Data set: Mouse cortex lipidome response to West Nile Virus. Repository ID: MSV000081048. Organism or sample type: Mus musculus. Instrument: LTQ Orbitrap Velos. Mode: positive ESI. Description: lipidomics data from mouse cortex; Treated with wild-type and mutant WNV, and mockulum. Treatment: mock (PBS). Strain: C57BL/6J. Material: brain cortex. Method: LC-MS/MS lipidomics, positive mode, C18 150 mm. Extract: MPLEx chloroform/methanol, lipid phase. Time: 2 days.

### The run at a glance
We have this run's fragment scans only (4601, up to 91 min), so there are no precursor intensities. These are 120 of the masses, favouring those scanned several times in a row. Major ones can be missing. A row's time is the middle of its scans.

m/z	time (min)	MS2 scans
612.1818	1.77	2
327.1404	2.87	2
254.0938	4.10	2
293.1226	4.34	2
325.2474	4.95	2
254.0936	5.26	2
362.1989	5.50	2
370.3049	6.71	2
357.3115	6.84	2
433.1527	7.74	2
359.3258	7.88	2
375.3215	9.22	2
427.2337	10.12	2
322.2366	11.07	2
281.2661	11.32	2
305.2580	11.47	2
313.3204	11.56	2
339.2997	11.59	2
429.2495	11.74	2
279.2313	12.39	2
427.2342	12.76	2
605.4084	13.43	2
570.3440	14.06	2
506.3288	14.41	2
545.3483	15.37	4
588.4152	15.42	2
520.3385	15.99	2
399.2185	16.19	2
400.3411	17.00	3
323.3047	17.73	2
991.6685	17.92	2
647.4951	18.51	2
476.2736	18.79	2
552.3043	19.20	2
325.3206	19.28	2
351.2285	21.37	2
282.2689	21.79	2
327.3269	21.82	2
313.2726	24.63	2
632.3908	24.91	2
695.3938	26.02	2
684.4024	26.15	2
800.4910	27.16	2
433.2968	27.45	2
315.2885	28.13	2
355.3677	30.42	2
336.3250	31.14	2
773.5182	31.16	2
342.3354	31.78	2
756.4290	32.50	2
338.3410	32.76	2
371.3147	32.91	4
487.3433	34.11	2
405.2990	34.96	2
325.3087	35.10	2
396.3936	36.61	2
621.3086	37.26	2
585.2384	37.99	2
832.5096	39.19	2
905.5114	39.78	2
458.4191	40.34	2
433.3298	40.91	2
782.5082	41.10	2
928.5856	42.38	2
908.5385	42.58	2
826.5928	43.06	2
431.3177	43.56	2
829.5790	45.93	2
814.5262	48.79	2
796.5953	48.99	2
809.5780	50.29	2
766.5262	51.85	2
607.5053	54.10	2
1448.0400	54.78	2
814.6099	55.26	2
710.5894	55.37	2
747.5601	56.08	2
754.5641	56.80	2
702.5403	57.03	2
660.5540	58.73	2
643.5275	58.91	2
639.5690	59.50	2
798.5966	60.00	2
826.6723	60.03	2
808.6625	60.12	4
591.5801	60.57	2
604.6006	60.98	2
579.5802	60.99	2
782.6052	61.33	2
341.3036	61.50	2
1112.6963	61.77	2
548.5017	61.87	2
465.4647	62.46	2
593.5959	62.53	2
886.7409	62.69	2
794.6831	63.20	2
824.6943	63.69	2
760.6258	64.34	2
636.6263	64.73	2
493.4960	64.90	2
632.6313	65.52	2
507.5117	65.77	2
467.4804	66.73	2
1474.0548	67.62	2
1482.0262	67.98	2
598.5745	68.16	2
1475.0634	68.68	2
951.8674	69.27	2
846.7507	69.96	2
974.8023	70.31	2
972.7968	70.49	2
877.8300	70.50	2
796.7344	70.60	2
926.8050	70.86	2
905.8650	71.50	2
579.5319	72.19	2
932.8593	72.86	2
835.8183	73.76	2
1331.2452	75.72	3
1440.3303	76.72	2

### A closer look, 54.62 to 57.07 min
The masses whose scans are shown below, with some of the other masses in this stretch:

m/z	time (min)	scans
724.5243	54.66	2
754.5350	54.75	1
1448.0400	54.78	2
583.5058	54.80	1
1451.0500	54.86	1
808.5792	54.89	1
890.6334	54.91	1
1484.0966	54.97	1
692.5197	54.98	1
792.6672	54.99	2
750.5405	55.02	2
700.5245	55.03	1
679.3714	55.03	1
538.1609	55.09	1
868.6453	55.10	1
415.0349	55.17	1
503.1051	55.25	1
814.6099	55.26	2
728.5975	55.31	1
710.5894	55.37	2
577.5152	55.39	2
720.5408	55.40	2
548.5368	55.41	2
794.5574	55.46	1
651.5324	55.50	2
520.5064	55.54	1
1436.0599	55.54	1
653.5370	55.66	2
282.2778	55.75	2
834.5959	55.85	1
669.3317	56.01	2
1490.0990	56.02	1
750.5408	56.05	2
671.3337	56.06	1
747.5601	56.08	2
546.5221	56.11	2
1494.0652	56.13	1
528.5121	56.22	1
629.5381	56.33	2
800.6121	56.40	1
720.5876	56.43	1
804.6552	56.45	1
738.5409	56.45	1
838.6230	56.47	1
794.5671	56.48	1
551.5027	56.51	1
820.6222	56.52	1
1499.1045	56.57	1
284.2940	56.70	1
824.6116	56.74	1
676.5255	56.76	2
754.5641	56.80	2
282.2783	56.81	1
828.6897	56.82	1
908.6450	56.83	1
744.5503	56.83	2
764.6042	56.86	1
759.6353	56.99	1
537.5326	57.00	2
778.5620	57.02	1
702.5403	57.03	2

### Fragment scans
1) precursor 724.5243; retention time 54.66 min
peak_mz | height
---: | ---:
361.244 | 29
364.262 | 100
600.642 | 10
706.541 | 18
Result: Ion formula probably C41H75NO7P+. Likely class: Glycerophospholipids.

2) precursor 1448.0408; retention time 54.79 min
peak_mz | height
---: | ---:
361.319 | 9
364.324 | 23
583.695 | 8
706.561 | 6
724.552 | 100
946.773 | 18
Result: Ion formula probably C82H149N2O14P2+. This ion alone may not settle the call. Some main peaks are unassigned, so the spectrum may be mixed.

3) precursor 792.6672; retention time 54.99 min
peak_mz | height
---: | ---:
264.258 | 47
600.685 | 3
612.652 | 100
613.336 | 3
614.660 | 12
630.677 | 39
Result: Ion formula probably C48H90NO7+. This scan alone may not settle the call.

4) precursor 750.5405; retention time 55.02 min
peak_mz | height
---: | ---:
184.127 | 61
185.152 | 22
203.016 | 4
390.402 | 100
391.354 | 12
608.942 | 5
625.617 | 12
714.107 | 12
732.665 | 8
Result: Composition C43H77NO7P+; not identified further. This scan alone may not settle the call. Some main peaks are unassigned, so the spectrum may be mixed.

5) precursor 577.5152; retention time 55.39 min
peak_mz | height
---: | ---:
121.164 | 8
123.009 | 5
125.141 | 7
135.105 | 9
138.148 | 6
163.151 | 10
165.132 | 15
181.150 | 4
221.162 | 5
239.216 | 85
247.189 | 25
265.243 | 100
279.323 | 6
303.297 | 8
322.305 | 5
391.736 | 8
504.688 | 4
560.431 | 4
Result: Composition C37H69O4+; not identified further. This scan alone may not settle the call.

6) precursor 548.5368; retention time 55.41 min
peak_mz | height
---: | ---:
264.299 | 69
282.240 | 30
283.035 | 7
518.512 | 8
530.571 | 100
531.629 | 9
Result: Composition C36H70NO2+; not identified further. This scan alone may not settle the call. Some main peaks are unassigned, so the spectrum may be mixed.

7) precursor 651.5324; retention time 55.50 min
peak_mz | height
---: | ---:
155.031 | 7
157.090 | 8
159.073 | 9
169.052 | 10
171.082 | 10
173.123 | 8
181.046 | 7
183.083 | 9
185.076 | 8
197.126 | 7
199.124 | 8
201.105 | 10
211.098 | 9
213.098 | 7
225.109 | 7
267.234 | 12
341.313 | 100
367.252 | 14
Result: Composition C43H71O4+; not identified further. This scan alone may not settle the call. Some main peaks are unassigned, so the spectrum may be mixed.

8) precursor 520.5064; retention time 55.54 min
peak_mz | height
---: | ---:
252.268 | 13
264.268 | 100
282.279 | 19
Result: Likely the lipid Cer 34:1;O2 (C34H67NO3, [M+H-H2O]+).
Fragment ions: 282.279 C18H36NO+ | 264.268 C18H34N+ | 252.268 C17H34N+

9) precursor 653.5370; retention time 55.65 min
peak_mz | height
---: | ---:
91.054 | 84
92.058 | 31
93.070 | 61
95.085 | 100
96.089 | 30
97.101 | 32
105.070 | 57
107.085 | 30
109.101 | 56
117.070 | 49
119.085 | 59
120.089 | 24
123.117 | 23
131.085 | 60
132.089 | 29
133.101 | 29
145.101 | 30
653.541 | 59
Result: Small ions: 145.101 C11H13+, 133.101 C10H13+, 131.085 C10H11+, 123.117 C9H15+, 119.085 C9H11+, 117.070 C9H9+, 109.101 C8H13+, 107.085 C8H11+, 105.070 C8H9+, 97.101 C7H13+, 95.085 C7H11+, 93.070 C7H9+, 91.054 C7H7+. Commonly read as 91.054 (benzyl or tropylium), though other structures fit.

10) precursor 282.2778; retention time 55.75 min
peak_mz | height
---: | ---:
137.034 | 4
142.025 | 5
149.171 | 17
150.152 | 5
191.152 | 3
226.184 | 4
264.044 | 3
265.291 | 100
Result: Ion formula probably C18H36NO+. Some main peaks are unassigned, so the spectrum may be mixed.

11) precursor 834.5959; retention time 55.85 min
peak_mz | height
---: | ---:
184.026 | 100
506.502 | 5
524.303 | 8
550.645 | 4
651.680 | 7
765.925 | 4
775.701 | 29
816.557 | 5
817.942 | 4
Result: Likely the lipid PC 38:3 (C46H86NO8P, [M+Na]+). This ion alone may not settle the call.

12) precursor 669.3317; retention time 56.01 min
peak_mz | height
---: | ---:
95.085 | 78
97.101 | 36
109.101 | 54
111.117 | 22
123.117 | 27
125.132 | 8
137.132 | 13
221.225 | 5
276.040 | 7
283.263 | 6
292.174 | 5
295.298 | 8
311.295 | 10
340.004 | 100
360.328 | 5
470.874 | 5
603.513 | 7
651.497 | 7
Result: Small ions: 137.132 C10H17+, 125.132 C9H17+, 123.117 C9H15+, 111.117 C8H15+, 109.101 C8H13+, 97.101 C7H13+, 95.085 C7H11+.

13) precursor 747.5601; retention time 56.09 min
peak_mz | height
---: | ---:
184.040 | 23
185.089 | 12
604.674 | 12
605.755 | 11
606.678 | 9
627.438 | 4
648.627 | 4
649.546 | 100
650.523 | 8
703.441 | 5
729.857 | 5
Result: Ion formula probably C40H80N2O8P+. This scan alone may not settle the call.

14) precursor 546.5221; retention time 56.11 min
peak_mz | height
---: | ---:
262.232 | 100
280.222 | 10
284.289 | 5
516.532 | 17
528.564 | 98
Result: Composition C36H68NO2+; not identified further. This scan alone may not settle the call. Some main peaks are unassigned, so the spectrum may be mixed.

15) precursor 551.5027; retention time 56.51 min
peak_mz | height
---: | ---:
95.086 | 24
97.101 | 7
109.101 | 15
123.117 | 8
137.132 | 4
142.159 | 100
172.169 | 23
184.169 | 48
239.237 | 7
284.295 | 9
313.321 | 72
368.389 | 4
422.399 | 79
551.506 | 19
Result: Ion formula probably C35H67O4+. This scan alone may not settle the call. Some main peaks are unassigned, so the spectrum may be mixed.

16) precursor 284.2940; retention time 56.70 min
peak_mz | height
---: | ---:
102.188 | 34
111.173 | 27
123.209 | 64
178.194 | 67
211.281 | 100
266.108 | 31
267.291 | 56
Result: C18H38NO+; most likely C18H37NO as [M+H]+. No structure assigned.

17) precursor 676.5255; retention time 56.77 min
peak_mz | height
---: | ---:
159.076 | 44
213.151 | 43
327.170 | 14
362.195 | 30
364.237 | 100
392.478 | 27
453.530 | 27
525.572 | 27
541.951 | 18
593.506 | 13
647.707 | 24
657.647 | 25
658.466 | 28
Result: Ion formula probably C37H75NO7P+.

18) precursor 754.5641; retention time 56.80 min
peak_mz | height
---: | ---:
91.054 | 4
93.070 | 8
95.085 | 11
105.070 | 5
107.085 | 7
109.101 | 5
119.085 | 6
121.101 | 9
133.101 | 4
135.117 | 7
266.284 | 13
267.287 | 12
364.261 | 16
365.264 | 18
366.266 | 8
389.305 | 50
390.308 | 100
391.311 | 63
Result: Small ions: 135.117 C10H15+, 121.101 C9H13+, 119.085 C9H11+, 107.085 C8H11+, 105.070 C8H9+, 95.085 C7H11+, 93.070 C7H9+.

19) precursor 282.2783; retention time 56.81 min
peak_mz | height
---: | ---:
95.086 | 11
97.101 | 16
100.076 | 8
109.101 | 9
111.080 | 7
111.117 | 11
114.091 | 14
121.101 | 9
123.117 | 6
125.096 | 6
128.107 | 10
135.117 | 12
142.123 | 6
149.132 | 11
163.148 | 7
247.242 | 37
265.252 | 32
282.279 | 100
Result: Tentatively the lipid FA 18:1 amide (C18H35NO, [M+H]+).
Fragment ions: 282.279 C18H36NO+ precursor | 265.252 C18H33O+ loss of NH3 | 247.242 C18H31+ loss of H2O + NH3 | 149.132 C11H17+ | 142.123 C8H16NO+ loss of C10H20 | 135.117 C10H15+ | 128.107 C7H14NO+ loss of C11H22 | 125.096 C8H13O+ loss of C10H23N | 123.117 C9H15+ loss of C9H21NO | 121.101 C9H13+ | 114.091 C6H12NO+ loss of C12H24 | 111.117 C8H15+ loss of C10H21NO | 111.080 C7H11O+ loss of C11H25N | 109.101 C8H13+ loss of C10H23NO | 100.076 C5H10NO+ loss of C13H26 | 97.101 C7H13+ loss of C11H23NO | 95.086 C7H11+ loss of C11H25NO

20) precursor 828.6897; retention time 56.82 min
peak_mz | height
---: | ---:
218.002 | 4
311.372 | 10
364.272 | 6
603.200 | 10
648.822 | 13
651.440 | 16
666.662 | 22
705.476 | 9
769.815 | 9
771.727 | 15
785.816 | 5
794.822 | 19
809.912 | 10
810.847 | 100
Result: Ion formula probably C48H94NO9+. This scan alone may not settle the call. Some main peaks are unassigned, so the spectrum may be mixed.

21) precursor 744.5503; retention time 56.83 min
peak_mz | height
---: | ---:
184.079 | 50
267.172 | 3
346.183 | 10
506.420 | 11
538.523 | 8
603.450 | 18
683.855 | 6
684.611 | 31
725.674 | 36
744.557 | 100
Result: Ion formula probably C41H79NO8P+.

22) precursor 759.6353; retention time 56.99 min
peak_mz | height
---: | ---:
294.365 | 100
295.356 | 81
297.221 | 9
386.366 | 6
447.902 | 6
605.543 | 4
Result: Ion formula probably C43H88N2O6P+.

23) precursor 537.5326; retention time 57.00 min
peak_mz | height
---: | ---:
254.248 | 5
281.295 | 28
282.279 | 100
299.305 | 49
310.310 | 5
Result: [M+H]+ of C34H68N2O2; a weak lead is N-[2-(hexadecanoylamino)ethyl]hexadecanamide, CCCCCCCCCCCCCCCC(=O)NCCNC(=O)CCCCCCCCCCCCCCC or something close to it.
Fragment ions: 310.310 C20H40NO+ | 299.305 C18H39N2O+ | 282.279 C18H36NO+ | 281.295 C18H37N2+ | 254.248 C16H32NO+

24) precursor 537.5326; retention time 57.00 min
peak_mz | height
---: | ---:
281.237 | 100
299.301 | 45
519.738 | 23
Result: Composition C34H69N2O2+; not identified further. This scan alone may not settle the call.

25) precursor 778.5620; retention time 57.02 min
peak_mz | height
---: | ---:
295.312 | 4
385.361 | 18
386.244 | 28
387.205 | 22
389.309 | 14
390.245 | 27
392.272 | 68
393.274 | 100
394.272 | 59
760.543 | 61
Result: Ion formula probably C45H79NO7P+. The selected precursor is its M+2 isotope peak.

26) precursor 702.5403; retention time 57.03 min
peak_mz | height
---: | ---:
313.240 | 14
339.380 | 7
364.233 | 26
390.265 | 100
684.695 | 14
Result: Ion formula probably C39H77NO7P+. This scan alone may not settle the call.

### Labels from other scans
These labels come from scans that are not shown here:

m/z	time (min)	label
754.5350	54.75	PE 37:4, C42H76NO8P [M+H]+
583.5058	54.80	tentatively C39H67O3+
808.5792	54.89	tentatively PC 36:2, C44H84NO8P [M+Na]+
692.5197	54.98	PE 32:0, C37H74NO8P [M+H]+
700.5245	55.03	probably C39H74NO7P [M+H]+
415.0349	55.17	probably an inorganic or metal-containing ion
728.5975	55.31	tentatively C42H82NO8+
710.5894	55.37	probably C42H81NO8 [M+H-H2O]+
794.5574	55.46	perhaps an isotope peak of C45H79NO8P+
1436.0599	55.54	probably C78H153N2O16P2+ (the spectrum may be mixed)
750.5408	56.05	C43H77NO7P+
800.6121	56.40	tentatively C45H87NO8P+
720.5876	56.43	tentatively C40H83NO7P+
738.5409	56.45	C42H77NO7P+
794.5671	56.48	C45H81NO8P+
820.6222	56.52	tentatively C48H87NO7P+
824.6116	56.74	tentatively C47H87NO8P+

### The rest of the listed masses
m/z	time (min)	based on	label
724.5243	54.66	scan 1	tentatively C41H75NO7P+
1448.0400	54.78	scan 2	tentatively C82H149N2O14P2+ (the spectrum may be mixed)
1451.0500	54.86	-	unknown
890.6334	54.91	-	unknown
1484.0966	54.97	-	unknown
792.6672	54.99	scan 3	tentatively C48H90NO7+
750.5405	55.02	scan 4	probably C43H77NO7P+ (the spectrum may be mixed)
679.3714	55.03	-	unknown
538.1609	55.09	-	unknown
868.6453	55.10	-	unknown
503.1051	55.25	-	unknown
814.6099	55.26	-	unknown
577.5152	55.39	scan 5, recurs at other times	probably C37H69O4+ (perhaps background, or a peak's tail)
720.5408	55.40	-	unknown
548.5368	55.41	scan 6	probably C36H70NO2+ (the spectrum may be mixed)
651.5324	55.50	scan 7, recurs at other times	probably C43H71O4+ (the spectrum may be mixed) (perhaps background, or a peak's tail)
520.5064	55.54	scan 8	likely Cer 34:1;O2, C34H67NO3 [M+H-H2O]+
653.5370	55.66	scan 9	unknown
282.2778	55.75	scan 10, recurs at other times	tentatively C18H36NO+ (the spectrum may be mixed) (perhaps background, or a peak's tail)
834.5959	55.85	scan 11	likely PC 38:3, C46H86NO8P [M+Na]+
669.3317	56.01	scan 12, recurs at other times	unknown (perhaps background, or a peak's tail)
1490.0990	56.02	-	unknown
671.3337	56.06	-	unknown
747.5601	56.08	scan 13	tentatively C40H80N2O8P+
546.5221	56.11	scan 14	probably C36H68NO2+ (the spectrum may be mixed)
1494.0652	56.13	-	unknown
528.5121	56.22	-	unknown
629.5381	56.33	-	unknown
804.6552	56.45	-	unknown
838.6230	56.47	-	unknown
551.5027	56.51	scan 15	tentatively C35H67O4+ (the spectrum may be mixed)
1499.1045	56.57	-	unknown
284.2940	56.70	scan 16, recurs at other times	probably C18H37NO [M+H]+ (perhaps background, or a peak's tail)
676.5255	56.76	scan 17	tentatively C37H75NO7P+
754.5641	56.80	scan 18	unknown
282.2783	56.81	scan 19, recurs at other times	tentatively FA 18:1 amide, C18H35NO [M+H]+, usually a lab contaminant (perhaps background, or a peak's tail)
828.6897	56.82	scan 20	tentatively C48H94NO9+ (the spectrum may be mixed)
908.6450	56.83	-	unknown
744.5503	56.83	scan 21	tentatively C41H79NO8P+
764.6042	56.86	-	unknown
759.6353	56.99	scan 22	tentatively C43H88N2O6P+
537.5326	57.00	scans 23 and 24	tentatively N-[2-(hexadecanoylamino)ethyl]hexadecanamide or an isomer, C34H68N2O2 [M+H]+, usually a lab contaminant
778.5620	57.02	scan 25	perhaps an isotope peak of C45H79NO7P+
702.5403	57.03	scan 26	tentatively C39H77NO7P+